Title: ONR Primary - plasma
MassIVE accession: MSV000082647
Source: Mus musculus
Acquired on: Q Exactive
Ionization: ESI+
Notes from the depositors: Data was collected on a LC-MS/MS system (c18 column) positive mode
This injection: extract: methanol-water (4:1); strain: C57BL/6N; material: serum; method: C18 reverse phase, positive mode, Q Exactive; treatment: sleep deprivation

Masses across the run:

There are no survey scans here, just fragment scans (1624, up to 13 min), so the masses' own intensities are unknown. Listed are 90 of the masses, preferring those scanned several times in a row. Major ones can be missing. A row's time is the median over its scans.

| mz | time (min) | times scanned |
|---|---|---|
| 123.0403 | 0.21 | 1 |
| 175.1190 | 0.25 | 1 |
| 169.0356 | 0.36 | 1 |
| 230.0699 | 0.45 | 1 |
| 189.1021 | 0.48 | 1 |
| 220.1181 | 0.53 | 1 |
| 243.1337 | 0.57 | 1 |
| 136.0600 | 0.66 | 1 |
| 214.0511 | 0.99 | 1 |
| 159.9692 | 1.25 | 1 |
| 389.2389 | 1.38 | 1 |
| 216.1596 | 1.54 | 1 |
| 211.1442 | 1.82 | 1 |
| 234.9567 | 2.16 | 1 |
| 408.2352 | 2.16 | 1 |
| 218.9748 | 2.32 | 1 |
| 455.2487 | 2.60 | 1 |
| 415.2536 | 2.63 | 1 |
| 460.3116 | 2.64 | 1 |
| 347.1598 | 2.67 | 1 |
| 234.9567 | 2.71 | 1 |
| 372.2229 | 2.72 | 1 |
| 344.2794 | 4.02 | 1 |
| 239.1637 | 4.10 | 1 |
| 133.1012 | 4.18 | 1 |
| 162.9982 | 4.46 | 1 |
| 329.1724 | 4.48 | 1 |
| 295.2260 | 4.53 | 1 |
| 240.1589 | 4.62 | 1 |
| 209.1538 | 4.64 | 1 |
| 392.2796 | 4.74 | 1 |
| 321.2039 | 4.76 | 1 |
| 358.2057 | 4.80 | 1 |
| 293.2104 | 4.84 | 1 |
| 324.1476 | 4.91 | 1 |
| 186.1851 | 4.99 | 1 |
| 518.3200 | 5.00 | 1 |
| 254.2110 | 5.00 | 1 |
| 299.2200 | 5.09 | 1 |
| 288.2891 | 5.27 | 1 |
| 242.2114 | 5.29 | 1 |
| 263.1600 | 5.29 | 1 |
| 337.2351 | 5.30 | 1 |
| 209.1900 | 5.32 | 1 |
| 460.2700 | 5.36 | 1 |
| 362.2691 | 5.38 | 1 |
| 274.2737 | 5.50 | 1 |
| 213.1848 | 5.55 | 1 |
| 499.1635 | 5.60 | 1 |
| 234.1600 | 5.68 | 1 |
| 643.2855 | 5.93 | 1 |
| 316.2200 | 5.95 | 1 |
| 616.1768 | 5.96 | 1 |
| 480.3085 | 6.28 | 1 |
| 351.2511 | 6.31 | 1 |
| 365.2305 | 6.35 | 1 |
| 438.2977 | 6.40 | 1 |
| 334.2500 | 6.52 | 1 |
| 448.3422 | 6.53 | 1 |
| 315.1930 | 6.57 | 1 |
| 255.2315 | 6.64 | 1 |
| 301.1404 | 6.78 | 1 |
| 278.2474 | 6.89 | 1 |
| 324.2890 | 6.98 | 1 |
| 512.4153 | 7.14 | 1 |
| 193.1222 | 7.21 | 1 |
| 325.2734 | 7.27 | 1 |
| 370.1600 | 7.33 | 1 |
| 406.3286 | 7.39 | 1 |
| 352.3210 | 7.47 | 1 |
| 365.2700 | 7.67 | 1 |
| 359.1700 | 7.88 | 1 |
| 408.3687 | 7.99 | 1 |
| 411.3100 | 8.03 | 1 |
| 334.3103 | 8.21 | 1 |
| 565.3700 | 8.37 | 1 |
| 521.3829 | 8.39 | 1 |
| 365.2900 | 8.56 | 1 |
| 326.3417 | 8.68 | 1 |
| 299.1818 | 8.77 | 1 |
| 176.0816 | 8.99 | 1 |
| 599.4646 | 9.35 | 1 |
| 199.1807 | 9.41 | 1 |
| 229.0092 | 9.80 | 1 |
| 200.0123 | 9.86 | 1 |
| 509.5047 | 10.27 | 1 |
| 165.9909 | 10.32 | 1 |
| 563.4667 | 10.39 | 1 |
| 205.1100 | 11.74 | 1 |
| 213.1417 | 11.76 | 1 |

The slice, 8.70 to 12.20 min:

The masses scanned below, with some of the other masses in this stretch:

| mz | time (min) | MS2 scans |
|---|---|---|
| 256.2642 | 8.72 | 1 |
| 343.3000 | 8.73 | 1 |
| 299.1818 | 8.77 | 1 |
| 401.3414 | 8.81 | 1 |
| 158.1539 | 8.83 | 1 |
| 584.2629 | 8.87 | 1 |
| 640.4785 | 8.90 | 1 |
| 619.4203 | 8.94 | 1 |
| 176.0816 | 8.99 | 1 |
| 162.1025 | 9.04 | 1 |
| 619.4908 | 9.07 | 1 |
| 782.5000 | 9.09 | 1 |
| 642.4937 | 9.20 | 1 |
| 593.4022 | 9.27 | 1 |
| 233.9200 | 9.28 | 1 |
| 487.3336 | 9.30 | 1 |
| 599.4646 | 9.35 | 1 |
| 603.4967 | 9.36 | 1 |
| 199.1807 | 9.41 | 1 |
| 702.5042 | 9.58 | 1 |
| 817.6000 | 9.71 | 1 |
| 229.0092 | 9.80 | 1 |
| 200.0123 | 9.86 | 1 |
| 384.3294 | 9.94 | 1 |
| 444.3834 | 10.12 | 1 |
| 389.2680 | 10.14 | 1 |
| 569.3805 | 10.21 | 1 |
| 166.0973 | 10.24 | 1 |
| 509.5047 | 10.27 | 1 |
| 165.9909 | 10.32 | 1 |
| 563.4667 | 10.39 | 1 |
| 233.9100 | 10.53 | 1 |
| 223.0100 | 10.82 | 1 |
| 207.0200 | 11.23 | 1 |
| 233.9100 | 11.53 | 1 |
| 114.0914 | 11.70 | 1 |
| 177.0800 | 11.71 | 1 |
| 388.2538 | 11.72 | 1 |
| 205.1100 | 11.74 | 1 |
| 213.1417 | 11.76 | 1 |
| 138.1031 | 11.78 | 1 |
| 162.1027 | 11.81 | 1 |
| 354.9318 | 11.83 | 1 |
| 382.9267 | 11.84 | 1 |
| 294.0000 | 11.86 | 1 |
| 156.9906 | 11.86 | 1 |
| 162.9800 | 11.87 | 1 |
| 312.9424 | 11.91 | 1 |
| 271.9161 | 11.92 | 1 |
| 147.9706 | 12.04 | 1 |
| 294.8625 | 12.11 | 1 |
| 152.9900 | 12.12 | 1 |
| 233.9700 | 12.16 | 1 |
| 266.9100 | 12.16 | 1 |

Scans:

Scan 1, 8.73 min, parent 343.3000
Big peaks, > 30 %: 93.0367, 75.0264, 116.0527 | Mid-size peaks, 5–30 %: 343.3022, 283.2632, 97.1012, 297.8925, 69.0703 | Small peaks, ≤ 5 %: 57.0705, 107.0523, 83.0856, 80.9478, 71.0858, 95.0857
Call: Fragments with one fitting formula: 97.1012 C7H13+, 69.0703 C5H9+.

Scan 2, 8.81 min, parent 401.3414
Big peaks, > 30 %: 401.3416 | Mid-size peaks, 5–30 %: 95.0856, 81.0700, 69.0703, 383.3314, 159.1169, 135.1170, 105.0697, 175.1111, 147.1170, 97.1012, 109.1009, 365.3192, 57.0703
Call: The ion is C27H45O2+. Confidence 1.00. Class: Steroids and steroid derivatives.
Peak formulas, by exact mass:
401.3416 precursor
383.3314 C27H43O+ loss of H2O
365.3192 C27H41+ loss of 2 H2O
175.1111 C12H15O+
159.1169 C12H15+
147.1170 C11H15+
135.1170 C10H15+
109.1009 C8H13+
105.0697 C8H9+
97.1012 C7H13+
95.0856 C7H11+
81.0700 C6H9+
69.0703 C5H9+
57.0703 C4H9+

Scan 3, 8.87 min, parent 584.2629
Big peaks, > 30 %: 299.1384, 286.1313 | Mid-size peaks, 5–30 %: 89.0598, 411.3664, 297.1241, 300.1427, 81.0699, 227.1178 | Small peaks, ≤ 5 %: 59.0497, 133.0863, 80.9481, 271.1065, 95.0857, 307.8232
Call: Fragments with one fitting formula: 89.0598 C4H9O2+, 81.0699 C6H9+.

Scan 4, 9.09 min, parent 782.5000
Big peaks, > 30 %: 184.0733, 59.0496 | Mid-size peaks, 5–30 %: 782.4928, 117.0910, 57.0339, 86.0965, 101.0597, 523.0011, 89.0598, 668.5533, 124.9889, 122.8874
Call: Fragments with one fitting formula: 117.0910 C6H13O2+, 101.0597 C5H9O2+, 89.0598 C4H9O2+, 86.0965 C5H12N+, 59.0496 C3H7O+, 57.0339 C3H5O+.

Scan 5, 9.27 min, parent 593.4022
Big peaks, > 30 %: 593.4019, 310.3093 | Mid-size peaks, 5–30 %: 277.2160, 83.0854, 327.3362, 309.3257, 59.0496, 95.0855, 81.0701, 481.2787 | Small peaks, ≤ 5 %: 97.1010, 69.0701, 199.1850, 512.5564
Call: Fragments with one fitting formula: 97.1010 C7H13+, 95.0855 C7H11+, 83.0854 C6H11+, 81.0701 C6H9+, 69.0701 C5H9+, 59.0496 C3H7O+.

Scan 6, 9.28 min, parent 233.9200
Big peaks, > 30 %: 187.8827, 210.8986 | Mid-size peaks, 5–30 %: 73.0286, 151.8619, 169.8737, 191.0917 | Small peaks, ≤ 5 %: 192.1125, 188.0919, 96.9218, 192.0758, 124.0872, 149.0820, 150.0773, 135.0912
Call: Reads as inorganic or metal-containing ion. Confidence 0.80.

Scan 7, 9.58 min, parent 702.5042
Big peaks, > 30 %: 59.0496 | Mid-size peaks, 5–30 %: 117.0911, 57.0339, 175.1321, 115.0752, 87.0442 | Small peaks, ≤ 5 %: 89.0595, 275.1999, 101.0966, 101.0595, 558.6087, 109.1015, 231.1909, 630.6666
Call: Fragments with one fitting formula: 117.0911 C6H13O2+, 115.0752 C6H11O2+, 87.0442 C4H7O2+, 59.0496 C3H7O+, 57.0339 C3H5O+.

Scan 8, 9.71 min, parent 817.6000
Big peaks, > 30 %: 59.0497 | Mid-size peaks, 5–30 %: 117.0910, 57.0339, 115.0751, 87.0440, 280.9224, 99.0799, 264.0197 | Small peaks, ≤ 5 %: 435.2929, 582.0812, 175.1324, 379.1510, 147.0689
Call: Fragments with one fitting formula: 117.0910 C6H13O2+, 87.0440 C4H7O2+, 59.0497 C3H7O+, 57.0339 C3H5O+.

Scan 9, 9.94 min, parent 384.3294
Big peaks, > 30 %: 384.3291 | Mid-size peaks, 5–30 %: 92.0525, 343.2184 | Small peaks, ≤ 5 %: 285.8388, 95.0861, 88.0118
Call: Fragments with one fitting formula: 95.0861 C7H11+. Tentative formulas, best first: C23H46NOS+, score 0.28.

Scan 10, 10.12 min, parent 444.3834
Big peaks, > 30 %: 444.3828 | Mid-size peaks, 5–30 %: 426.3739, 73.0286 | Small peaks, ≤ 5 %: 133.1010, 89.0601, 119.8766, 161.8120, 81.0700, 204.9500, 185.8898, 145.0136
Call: Ion formula probably C29H50NO2+. Confidence 0.84.
Peak formulas, by exact mass:
444.3828 precursor
426.3739 C29H48NO+ loss of H2O
133.1010 C10H13+
81.0700 C6H9+
73.0286 C3H5O2+
Structure candidates for C29H49NO2 [M+H]+, most likely first:
COC1CCC2(C)C3CCC4(C)C(C(C)CCCC(C)C)CCC4C3CC(C#N)C2(O)C1 16%
CC(CCC1(O)CCNCC1)C1CCC2C3CC=C4CC(C)(O)CCC4(C)C3CCC12C 8%
CC1CCC2(C)C(C1)CC(O)C1C2CCC2(C)C(C(C)CCC(=O)N3CCCC3)CCC12 5%
not listed 71%

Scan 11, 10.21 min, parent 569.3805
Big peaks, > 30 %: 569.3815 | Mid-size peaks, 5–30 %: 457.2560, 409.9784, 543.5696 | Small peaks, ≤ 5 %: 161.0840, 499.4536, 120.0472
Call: Ion formula probably C33H54NaO6+.

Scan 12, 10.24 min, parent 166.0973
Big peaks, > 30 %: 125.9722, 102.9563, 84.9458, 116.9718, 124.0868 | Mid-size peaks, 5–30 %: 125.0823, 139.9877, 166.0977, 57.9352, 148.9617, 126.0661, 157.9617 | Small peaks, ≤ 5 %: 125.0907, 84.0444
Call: Ion formula probably C8H12N3O+. The call may need more than this one scan. Much of the strong signal is not assigned to this ion.

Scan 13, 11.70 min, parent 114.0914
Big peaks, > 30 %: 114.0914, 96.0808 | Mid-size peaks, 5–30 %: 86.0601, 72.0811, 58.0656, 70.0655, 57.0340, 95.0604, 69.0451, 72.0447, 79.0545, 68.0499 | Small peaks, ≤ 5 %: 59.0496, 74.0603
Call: The ion is C6H12NO+. Confidence 1.00.
Peak formulas, by exact mass:
114.0914 precursor
96.0808 C6H10N+ loss of H2O
86.0601 C4H8NO+ loss of C2H4
79.0545 C6H7+ loss of H2O + NH3
74.0603 C3H8NO+ loss of C3H4
72.0811 C4H10N+ loss of C2H2O
72.0447 C3H6NO+ loss of C3H6
70.0655 C4H8N+ loss of C2H4O
68.0499 C4H6N+ loss of C2H6O
59.0496 C3H7O+ loss of C3H5N
58.0656 C3H8N+ loss of C3H4O
57.0340 C3H5O+ loss of C3H7N

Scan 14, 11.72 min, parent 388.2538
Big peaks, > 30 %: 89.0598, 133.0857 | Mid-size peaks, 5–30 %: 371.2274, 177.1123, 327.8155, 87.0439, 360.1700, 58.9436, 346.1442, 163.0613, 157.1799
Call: Likely Octaethylene glycol, OCCOCCOCCOCCOCCOCCOCCOCCO (C16H34O9, [M+NH4]+). Confidence 0.88. Class: Organooxygen compounds.
Peak formulas, by exact mass:
371.2274 C16H35O9+ loss of NH3
177.1123 C8H17O4+
133.0857 C6H13O3+
89.0598 C4H9O2+
87.0439 C4H7O2+
Structure candidates for C16H34O9 [M+NH4]+, most likely first:
Octaethylene glycol, OCCOCCOCCOCCOCCOCCOCCOCCO 88%
not listed 12%

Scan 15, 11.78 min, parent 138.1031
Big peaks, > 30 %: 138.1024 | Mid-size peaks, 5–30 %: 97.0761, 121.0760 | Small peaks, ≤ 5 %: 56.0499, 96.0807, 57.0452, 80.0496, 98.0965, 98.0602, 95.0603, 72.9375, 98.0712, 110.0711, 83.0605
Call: The ion is C7H12N3+. Confidence 1.00.
Peak formulas, by exact mass:
138.1024 precursor
121.0760 C7H9N2+ loss of NH3
110.0711 C5H8N3+ loss of C2H4
98.0965 C6H12N+ loss of CN2
98.0712 C4H8N3+ loss of C3H4
97.0761 C5H9N2+ loss of C2H3N
96.0807 C6H10N+ loss of CH2N2
95.0603 C5H7N2+ loss of C2H5N
83.0605 C4H7N2+ loss of C3H5N
80.0496 C5H6N+ loss of C2H6N2
57.0452 C2H5N2+ loss of C5H7N
56.0499 C3H6N+ loss of C4H6N2

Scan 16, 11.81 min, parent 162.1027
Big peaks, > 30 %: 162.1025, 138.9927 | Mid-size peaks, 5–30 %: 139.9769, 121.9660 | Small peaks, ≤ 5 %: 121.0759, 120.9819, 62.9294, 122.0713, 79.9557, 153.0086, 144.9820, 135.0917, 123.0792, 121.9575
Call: The ion is C9H12N3+. A better scan would help confirm this.

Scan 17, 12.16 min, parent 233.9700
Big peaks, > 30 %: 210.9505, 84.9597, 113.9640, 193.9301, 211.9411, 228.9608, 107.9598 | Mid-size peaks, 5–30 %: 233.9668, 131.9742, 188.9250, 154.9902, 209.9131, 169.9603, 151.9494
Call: Reads as inorganic or metal-containing ion. Confidence 0.80.

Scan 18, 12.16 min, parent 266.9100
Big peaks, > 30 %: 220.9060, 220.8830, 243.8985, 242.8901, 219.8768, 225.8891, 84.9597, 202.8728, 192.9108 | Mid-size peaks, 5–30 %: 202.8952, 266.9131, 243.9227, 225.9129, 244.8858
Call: Losses from the precursor: CH2O2 + H2O to 202.8952, C2H2O3 to 192.9108.

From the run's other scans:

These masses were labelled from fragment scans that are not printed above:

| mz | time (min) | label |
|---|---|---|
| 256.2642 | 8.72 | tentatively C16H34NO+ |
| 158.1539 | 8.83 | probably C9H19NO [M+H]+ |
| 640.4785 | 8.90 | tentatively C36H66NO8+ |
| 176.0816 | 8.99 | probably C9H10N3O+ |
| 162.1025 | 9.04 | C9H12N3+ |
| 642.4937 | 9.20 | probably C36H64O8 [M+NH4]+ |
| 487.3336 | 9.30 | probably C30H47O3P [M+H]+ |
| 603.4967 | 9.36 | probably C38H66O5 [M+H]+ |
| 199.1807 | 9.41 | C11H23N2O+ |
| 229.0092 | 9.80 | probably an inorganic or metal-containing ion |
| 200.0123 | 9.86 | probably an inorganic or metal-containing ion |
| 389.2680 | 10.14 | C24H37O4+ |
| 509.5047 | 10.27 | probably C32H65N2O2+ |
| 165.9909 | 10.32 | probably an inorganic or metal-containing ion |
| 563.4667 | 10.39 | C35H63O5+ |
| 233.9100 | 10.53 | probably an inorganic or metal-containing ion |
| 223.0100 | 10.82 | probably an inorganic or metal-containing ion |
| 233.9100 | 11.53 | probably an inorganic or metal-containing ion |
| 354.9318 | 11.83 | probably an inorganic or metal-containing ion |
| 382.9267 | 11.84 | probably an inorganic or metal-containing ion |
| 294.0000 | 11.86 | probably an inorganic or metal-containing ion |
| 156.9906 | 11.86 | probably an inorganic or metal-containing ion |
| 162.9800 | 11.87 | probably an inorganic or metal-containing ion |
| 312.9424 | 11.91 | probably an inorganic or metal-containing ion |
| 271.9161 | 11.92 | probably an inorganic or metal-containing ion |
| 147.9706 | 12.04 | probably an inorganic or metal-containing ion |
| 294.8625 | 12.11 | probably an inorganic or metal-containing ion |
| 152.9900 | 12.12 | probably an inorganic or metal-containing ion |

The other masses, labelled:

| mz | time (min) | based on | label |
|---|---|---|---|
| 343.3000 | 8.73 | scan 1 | unknown |
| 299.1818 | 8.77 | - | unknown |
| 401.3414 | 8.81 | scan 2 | C27H45O2+ |
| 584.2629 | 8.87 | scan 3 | unknown |
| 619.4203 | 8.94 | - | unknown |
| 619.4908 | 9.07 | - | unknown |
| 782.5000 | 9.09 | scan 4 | unknown |
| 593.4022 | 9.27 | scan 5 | unknown |
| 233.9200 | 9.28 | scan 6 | probably an inorganic or metal-containing ion |
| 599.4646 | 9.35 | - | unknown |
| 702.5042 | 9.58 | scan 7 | unknown |
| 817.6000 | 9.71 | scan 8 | unknown |
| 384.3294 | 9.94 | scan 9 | unknown |
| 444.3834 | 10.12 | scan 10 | tentatively C29H50NO2+ |
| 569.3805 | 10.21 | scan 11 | tentatively C33H54NaO6+ |
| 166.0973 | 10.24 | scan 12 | tentatively C8H12N3O+ (the spectrum may be mixed) |
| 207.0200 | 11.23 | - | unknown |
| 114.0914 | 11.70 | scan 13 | C6H12NO+ |
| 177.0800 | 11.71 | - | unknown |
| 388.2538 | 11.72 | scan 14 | likely Octaethylene glycol, C16H34O9 [M+NH4]+, usually a lab contaminant |
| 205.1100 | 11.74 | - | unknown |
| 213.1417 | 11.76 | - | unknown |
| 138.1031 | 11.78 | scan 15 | C7H12N3+ |
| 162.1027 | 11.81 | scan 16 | probably C9H12N3+ |
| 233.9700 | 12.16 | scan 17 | probably an inorganic or metal-containing ion |
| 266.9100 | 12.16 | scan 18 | unknown |